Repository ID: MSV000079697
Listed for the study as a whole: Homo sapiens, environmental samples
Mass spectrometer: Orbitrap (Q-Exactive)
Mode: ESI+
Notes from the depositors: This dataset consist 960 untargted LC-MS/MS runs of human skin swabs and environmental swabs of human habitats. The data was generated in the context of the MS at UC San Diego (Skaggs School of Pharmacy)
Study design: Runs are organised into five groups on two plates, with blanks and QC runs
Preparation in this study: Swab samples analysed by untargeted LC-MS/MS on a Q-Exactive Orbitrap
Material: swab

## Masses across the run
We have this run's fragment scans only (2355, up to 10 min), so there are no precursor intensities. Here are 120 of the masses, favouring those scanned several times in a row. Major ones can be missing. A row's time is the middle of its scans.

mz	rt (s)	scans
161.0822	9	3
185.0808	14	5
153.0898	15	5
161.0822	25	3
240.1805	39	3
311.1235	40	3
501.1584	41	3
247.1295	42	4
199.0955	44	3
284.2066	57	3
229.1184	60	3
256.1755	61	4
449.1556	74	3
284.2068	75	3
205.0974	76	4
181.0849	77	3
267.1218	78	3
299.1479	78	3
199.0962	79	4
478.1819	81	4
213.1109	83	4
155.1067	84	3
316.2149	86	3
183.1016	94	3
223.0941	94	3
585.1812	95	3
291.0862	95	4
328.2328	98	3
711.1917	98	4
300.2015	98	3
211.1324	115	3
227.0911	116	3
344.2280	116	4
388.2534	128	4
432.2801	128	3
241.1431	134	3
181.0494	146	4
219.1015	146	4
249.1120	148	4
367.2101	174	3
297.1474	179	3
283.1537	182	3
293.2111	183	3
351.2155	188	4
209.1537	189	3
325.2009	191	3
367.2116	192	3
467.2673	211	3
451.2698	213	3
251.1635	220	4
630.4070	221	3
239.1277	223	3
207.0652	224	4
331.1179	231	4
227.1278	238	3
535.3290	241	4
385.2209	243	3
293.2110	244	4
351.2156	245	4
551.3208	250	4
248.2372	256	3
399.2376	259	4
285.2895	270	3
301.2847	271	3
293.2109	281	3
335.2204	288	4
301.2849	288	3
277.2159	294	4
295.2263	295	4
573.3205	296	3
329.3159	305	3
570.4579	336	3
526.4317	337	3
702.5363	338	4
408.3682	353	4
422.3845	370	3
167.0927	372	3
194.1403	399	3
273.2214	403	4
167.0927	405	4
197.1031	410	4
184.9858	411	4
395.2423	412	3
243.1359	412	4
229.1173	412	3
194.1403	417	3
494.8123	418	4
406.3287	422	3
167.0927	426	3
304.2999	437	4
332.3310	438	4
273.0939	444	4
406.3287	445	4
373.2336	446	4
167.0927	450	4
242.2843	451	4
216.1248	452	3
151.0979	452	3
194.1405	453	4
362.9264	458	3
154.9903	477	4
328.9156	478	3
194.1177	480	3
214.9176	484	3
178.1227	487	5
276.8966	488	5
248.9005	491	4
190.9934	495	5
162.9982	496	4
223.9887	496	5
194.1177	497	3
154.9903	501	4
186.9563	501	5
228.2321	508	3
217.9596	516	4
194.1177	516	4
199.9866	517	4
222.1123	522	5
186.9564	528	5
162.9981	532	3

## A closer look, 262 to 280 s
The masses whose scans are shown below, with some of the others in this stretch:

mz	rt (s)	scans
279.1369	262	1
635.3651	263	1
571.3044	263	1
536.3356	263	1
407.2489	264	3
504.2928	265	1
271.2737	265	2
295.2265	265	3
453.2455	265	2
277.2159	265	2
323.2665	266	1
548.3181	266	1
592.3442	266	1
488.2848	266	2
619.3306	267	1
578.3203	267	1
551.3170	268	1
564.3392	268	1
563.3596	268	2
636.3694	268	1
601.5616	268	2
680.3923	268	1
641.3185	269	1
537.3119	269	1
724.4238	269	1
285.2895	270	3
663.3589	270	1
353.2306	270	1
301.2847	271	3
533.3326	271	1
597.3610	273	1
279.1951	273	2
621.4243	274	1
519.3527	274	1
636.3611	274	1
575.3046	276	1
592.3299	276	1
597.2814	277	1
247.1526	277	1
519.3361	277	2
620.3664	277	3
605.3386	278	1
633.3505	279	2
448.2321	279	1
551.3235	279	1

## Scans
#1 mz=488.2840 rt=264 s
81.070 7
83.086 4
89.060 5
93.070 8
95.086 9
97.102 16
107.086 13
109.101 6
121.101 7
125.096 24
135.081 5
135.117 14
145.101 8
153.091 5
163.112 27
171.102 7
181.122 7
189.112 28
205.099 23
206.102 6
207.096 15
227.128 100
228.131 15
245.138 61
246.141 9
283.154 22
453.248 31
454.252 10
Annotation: Losses from the precursor: H2O + NH3 to 453.248. Fragments with one fitting formula: 171.102 C9H15O3+, 145.101 C11H13+, 135.117 C10H15+, 125.096 C8H13O+, 121.101 C9H13+, 109.101 C8H13+, 107.086 C8H11+, 97.102 C7H13+, 95.086 C7H11+, 93.070 C7H9+, 89.060 C4H9O2+, 81.070 C6H9+.

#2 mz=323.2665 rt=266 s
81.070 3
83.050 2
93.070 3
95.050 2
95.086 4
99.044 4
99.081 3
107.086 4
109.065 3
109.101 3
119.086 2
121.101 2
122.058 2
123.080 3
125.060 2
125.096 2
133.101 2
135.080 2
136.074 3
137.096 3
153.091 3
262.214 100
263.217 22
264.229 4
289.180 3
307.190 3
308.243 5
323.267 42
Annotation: [M+Na]+ of C17H36N2O2; probably lauramidopropyl dimethylamine oxide, CCCCCCCCCCCC(=O)NCCC[N+](C)(C)[O-] or a near isomer. Class: Fatty Acyls. Another ion of the same compound would help confirm this.
Peaks: 107.086 C8H11+ | 262.214 C15H29NNaO+ loss of C2H7NO | 323.267 C17H36N2NaO2+ precursor

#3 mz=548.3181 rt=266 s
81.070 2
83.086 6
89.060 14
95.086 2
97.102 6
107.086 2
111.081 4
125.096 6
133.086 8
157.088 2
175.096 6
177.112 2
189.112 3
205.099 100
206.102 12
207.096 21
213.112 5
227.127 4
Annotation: Fragments with one fitting formula: 125.096 C8H13O+, 97.102 C7H13+, 89.060 C4H9O2+, 83.086 C6H11+.

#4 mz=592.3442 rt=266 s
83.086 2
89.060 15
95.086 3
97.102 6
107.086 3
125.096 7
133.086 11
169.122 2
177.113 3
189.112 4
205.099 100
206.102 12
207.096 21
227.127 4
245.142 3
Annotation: Likely formula C26H51ClO11 ([M+NH4]+, ion C26H55ClNO11+).
Peaks: 89.060 C4H9O2+ | 97.102 C7H13+ | 125.096 C8H13O+ | 133.086 C6H13O3+ | 205.099 C10H18ClO2+ | 227.127 C12H19O4+
Ranked candidates for C26H51ClO11 [M+NH4]+: 0.21 O=C(CCCCCCCCl)OCCOCCOCCOCCOCCOCCOCCOCCOCCO (in silico) | 0.79 none of these

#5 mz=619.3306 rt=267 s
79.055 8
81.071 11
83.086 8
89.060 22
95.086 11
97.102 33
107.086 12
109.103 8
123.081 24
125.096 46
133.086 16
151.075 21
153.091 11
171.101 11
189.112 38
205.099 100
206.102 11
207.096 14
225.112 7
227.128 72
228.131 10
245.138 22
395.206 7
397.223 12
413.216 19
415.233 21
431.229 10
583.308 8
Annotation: Tentative composition C30H51O13+. Another ion of the same compound would help confirm this.
Peaks: 79.055 C6H7+ | 83.086 C6H11+ | 89.060 C4H9O2+ | 95.086 C7H11+ | 97.102 C7H13+ | 107.086 C8H11+ | 123.081 C8H11O+ | 125.096 C8H13O+ | 133.086 C6H13O3+ | 151.075 C9H11O2+ | 153.091 C9H13O2+ | 171.101 C9H15O3+ | 189.112 C9H17O4+ | 225.112 C12H17O4+ | 227.128 C12H19O4+ | 245.138 C12H21O5+ | 395.206 C21H31O7+ | 397.223 C21H33O7+ | 413.216 C21H33O8+ | 415.233 C21H35O8+ | 431.229 C21H35O9+

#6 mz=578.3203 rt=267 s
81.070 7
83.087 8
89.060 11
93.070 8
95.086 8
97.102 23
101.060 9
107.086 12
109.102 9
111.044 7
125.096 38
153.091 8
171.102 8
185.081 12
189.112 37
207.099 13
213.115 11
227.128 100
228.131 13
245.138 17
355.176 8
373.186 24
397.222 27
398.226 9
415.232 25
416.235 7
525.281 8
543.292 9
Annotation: Tentative composition C27H48NO12+. This scan alone may not settle the call.
Peaks: 81.070 C6H9+ | 89.060 C4H9O2+ | 93.070 C7H9+ | 95.086 C7H11+ | 97.102 C7H13+ | 101.060 C5H9O2+ | 107.086 C8H11+ | 109.102 C8H13+ | 111.044 C6H7O2+ | 125.096 C8H13O+ | 153.091 C9H13O2+ | 171.102 C9H15O3+ | 185.081 C9H13O4+ | 189.112 C9H17O4+ | 213.115 C14H15NO+• | 227.128 C12H19O4+ | 245.138 C12H21O5+ | 355.176 C18H27O7+ | 373.186 C18H29O8+ | 397.222 C21H33O7+ | 415.232 C21H35O8+

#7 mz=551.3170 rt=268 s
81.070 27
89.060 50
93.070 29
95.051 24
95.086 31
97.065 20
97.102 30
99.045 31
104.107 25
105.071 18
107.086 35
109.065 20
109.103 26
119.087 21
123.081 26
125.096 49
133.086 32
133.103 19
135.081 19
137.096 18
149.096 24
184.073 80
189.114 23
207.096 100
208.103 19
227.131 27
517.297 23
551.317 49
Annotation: Fragments with one fitting formula: 135.081 C9H11O+, 133.086 C6H13O3+, 125.096 C8H13O+, 123.081 C8H11O+, 109.065 C7H9O+, 107.086 C8H11+, 104.107 C5H14NO+, 99.045 C5H7O2+, 97.102 C7H13+, 97.065 C6H9O+, 95.086 C7H11+, 93.070 C7H9+, 89.060 C4H9O2+, 81.070 C6H9+. Possible markers: 133.086 (polyethylene glycol unit), 104.107 (choline), 89.060 (polyethylene glycol unit).

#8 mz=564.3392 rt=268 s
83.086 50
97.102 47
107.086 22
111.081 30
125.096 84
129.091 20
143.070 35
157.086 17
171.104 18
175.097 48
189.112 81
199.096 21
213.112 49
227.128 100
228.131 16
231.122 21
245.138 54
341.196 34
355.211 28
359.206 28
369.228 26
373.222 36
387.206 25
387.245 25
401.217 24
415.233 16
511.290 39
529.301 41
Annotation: Tentative composition C27H50NO11+.
Peaks: 83.086 C6H11+ | 97.102 C7H13+ | 107.086 C8H11+ | 111.081 C7H11O+ | 125.096 C8H13O+ | 129.091 C7H13O2+ | 143.070 C7H11O3+ | 157.086 C8H13O3+ | 171.104 C12H13N+• | 175.097 C8H15O4+ | 189.112 C9H17O4+ | 199.096 C10H15O4+ | 213.112 C11H17O4+ | 227.128 C12H19O4+ | 231.122 C11H19O5+ | 245.138 C12H21O5+ | 341.196 C18H29O6+ | 355.211 C19H31O6+ | 359.206 C18H31O7+ | 369.228 C20H33O6+ | 373.222 C19H33O7+ | 401.217 C20H33O8+ | 415.233 C21H35O8+ | 511.290 C27H43O9+ loss of 2 H2O + NH3 | 529.301 C27H45O10+ loss of H2O + NH3

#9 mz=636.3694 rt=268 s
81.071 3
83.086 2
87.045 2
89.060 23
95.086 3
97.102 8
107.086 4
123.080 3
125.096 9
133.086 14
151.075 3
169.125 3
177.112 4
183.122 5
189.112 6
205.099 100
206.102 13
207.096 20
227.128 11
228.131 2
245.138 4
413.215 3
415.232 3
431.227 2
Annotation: Fragments with one fitting formula: 133.086 C6H13O3+, 125.096 C8H13O+, 97.102 C7H13+, 89.060 C4H9O2+. Possible markers: 89.060 (polyethylene glycol unit).

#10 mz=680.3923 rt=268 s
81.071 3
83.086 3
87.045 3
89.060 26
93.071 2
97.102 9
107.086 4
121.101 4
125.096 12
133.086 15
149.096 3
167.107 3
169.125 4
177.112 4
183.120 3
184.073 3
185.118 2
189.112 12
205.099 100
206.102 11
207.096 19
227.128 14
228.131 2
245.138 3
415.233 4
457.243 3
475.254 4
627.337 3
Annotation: Fragments with one fitting formula: 133.086 C6H13O3+, 125.096 C8H13O+, 97.102 C7H13+, 89.060 C4H9O2+. Possible markers: 89.060 (polyethylene glycol unit).

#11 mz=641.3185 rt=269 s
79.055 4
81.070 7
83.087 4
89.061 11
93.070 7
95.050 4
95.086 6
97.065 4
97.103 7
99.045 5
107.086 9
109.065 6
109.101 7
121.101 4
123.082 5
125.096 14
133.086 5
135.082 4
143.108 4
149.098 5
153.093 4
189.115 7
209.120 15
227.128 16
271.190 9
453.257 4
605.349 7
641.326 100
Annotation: Fragments with one fitting formula: 125.096 C8H13O+, 121.101 C9H13+, 109.101 C8H13+, 109.065 C7H9O+, 107.086 C8H11+, 99.045 C5H7O2+, 97.065 C6H9O+, 95.086 C7H11+, 95.050 C6H7O+, 93.070 C7H9+, 81.070 C6H9+, 79.055 C6H7+.

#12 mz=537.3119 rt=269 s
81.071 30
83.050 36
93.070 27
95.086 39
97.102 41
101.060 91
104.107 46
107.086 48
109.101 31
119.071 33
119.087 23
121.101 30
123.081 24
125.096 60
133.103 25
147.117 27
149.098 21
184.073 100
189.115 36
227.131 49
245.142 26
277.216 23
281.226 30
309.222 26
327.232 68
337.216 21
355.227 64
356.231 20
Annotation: Fragments with one fitting formula: 147.117 C11H15+, 125.096 C8H13O+, 123.081 C8H11O+, 121.101 C9H13+, 119.071 C5H11O3+, 109.101 C8H13+, 107.086 C8H11+, 104.107 C5H14NO+, 101.060 C5H9O2+, 97.102 C7H13+, 95.086 C7H11+, 93.070 C7H9+, 83.050 C5H7O+. Possible markers: 104.107 (choline).

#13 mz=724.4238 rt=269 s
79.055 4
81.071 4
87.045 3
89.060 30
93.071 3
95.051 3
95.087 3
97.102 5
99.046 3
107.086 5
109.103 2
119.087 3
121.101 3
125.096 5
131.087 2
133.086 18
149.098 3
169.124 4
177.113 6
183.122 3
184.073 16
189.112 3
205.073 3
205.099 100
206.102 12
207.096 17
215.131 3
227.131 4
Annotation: Fragments with one fitting formula: 133.086 C6H13O3+, 125.096 C8H13O+, 97.102 C7H13+, 89.060 C4H9O2+. Possible markers: 133.086 (polyethylene glycol unit), 89.060 (polyethylene glycol unit).

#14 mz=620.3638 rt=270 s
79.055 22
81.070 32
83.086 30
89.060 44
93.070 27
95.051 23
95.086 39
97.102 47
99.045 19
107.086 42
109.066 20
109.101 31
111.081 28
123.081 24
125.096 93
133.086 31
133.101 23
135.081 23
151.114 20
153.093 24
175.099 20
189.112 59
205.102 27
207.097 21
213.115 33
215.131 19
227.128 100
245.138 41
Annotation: Tentative composition C30H54NO12+.
Peaks: 79.055 C6H7+ | 81.070 C6H9+ | 83.086 C6H11+ | 89.060 C4H9O2+ | 93.070 C7H9+ | 95.086 C7H11+ | 97.102 C7H13+ | 99.045 C5H7O2+ | 107.086 C8H11+ | 109.101 C8H13+ | 111.081 C7H11O+ | 123.081 C8H11O+ | 125.096 C8H13O+ | 133.086 C6H13O3+ | 133.101 C10H13+ | 135.081 C9H11O+ | 175.099 C11H13NO+• | 189.112 C9H17O4+ | 213.115 C14H15NO+• | 215.131 C14H17NO+• | 227.128 C12H19O4+ | 245.138 C12H21O5+

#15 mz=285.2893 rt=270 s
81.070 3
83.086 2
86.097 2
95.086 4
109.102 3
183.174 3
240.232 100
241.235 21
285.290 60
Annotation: [M+H]+ of C17H36N2O; probably N-[3-(Dimethylamino)propyl]dodecanamide, CCCCCCCCCCCC(=O)NCCCN(C)C or a near isomer. Class: Fatty Acyls.
Peaks: 95.086 C7H11+ | 240.232 C15H30NO+ loss of C2H7N | 285.290 C17H37N2O+ precursor

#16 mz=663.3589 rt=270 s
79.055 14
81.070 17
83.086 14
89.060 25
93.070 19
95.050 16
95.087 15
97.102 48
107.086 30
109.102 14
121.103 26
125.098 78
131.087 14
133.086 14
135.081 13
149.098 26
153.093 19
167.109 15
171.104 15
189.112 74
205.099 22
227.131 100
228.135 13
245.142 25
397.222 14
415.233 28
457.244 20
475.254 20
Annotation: Likely formula C32H54O14 ([M+H]+, ion C32H55O14+). This scan alone may not settle the call.
Peaks: 79.055 C6H7+ | 81.070 C6H9+ | 83.086 C6H11+ | 89.060 C4H9O2+ | 93.070 C7H9+ | 95.050 C6H7O+ | 97.102 C7H13+ | 107.086 C8H11+ | 109.102 C8H13+ | 133.086 C6H13O3+ | 135.081 C9H11O+ | 189.112 C9H17O4+ | 397.222 C21H33O7+ | 415.233 C21H35O8+ | 457.244 C23H37O9+ | 475.254 C23H39O10+

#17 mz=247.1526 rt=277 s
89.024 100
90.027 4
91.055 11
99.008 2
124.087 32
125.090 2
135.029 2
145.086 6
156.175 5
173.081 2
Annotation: Likely formula C12H22O5 ([M+H]+, ion C12H23O5+). This scan alone may not settle the call.
Peaks: 89.024 C3H5O3+ | 91.055 C7H7+ | 145.086 C7H13O3+
Ranked candidates for C12H22O5 [M+H]+: 0.47 dibutyl (s)-malate, CCCCOC(=O)CC(O)C(=O)OCCCC | 0.53 none of these

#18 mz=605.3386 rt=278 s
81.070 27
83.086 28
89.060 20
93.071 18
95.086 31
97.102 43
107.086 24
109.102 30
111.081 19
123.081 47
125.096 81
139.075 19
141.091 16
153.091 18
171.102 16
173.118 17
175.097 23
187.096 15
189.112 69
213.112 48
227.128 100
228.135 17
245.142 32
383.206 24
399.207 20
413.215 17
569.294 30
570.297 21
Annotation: Fragments with one fitting formula: 173.118 C9H17O3+, 171.102 C9H15O3+, 125.096 C8H13O+, 123.081 C8H11O+, 111.081 C7H11O+, 109.102 C8H13+, 107.086 C8H11+, 97.102 C7H13+, 95.086 C7H11+, 89.060 C4H9O2+, 83.086 C6H11+, 81.070 C6H9+. Possible markers: 89.060 (polyethylene glycol unit).

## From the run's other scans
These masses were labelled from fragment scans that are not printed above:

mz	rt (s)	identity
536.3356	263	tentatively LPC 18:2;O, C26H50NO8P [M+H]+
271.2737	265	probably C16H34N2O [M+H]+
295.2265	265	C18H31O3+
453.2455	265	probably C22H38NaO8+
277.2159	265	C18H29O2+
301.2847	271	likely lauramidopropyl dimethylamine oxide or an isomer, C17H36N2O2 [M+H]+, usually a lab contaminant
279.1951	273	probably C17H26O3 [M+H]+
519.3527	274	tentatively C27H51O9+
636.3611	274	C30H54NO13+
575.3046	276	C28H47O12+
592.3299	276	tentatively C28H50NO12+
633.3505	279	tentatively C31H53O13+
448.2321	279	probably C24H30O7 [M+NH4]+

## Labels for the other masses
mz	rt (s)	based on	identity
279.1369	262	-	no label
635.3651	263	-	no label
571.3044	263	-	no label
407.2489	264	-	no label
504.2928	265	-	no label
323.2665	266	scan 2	likely lauramidopropyl dimethylamine oxide or an isomer, C17H36N2O2 [M+Na]+, usually a lab contaminant
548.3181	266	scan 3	no label
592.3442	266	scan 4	probably C26H51ClO11 [M+NH4]+
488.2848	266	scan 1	no label
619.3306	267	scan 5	tentatively C30H51O13+
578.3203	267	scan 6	tentatively C27H48NO12+
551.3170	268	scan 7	no label
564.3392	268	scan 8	tentatively C27H50NO11+
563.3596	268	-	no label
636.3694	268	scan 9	no label
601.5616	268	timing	probably [2M+H]+ of the molecule that gives 323.2665 (likely lauramidopropyl dimethylamine oxide or an isomer), usually a lab contaminant
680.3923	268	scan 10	no label
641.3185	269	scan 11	no label
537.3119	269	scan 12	no label
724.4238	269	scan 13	no label
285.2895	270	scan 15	likely N-[3-(Dimethylamino)propyl]dodecanamide or an isomer, C17H36N2O [M+H]+, usually a lab contaminant
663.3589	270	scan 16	probably C32H54O14 [M+H]+
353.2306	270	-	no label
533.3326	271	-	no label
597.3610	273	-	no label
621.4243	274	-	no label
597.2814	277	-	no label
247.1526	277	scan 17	probably C12H22O5 [M+H]+
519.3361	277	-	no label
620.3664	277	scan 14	tentatively C30H54NO12+
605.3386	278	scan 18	no label
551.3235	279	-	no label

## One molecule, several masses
- At 266 s, 2 masses probably come from one molecule, likely lauramidopropyl dimethylamine oxide or an isomer (C17H36N2O2), usually a lab contaminant: 323.2665 [M+Na]+ and 601.5616 [2M+H]+.